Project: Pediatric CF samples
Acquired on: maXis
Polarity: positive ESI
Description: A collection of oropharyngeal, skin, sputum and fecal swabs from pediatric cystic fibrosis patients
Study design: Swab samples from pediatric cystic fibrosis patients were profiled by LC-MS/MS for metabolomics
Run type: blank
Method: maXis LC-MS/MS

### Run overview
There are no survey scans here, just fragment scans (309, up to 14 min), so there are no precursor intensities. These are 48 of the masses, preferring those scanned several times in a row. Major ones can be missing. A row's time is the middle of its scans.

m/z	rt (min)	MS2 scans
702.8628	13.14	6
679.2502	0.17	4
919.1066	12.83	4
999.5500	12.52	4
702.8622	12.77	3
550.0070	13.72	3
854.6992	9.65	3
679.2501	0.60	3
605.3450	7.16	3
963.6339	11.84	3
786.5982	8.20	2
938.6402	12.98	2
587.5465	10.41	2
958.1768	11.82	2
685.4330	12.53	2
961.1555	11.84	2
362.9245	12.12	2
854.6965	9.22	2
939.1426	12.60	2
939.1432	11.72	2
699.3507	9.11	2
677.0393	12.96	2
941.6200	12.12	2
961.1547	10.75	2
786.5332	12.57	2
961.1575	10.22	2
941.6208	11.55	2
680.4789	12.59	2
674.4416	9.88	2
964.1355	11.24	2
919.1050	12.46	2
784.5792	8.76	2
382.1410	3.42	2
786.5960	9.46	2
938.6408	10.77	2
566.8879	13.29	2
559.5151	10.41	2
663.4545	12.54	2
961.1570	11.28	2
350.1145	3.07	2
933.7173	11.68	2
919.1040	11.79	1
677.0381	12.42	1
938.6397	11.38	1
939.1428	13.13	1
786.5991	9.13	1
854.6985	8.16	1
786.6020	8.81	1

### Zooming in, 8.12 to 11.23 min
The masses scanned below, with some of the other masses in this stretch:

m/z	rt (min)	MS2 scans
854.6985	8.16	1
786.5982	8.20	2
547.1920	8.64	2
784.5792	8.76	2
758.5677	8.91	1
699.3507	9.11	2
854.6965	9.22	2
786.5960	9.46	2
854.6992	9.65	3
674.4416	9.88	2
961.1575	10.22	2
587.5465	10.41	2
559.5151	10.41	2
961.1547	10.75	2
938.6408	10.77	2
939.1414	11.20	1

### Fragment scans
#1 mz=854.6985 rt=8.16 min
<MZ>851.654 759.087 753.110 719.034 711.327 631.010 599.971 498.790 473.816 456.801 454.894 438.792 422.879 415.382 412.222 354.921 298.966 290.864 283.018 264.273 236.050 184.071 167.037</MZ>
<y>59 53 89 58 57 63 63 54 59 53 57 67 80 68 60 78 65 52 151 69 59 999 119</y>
Tentative composition C50H97NO7P+.

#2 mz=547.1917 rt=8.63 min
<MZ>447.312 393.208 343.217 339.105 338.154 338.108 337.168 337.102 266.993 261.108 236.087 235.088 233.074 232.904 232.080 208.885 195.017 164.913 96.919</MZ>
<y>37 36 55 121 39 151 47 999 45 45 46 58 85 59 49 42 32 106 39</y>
Candidate ion formulas, none certain: C27H35N2O6S2+, score 0.10.

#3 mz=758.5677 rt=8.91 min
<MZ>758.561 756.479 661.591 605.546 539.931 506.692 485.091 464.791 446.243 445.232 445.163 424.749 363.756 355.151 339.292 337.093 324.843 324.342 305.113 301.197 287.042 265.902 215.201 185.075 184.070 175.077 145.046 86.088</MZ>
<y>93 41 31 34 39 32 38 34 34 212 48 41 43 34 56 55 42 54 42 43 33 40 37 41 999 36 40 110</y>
Composition C42H81NO8P+; not identified further.

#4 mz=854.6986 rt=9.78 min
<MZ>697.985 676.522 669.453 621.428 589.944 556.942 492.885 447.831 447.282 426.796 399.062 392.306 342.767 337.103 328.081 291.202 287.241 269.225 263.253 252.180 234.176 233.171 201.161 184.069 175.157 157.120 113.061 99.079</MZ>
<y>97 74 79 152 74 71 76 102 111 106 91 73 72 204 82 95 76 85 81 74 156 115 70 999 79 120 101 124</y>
Tentative composition C50H97NO7P+.

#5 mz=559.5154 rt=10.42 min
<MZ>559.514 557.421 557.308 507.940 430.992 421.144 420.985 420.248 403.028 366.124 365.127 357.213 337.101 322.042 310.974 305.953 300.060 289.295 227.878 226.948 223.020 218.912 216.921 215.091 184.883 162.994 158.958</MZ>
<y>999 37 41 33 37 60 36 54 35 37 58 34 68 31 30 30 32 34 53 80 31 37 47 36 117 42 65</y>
Tentative composition C34H68N2NaO2+. This ion alone may not settle the call.

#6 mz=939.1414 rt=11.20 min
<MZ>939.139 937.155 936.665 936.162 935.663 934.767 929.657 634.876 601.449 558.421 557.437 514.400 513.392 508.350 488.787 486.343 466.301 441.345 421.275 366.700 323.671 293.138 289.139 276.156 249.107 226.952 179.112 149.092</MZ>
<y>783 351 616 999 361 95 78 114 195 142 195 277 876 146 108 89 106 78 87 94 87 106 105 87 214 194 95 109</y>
Small ions: 149.092 C5H13N2O3+.

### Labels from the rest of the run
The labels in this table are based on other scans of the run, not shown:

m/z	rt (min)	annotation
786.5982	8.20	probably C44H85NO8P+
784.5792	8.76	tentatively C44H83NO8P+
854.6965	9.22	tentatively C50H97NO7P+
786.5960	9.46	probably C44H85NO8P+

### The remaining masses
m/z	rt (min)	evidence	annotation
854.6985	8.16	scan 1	tentatively C50H97NO7P+
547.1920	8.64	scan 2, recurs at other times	unassigned (perhaps background, or a peak's tail)
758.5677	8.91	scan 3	probably C42H81NO8P+
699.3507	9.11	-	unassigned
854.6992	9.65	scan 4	tentatively C50H97NO7P+
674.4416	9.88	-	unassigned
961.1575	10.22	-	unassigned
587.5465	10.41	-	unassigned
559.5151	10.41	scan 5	tentatively C34H68N2NaO2+
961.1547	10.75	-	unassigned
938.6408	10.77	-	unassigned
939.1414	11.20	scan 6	unassigned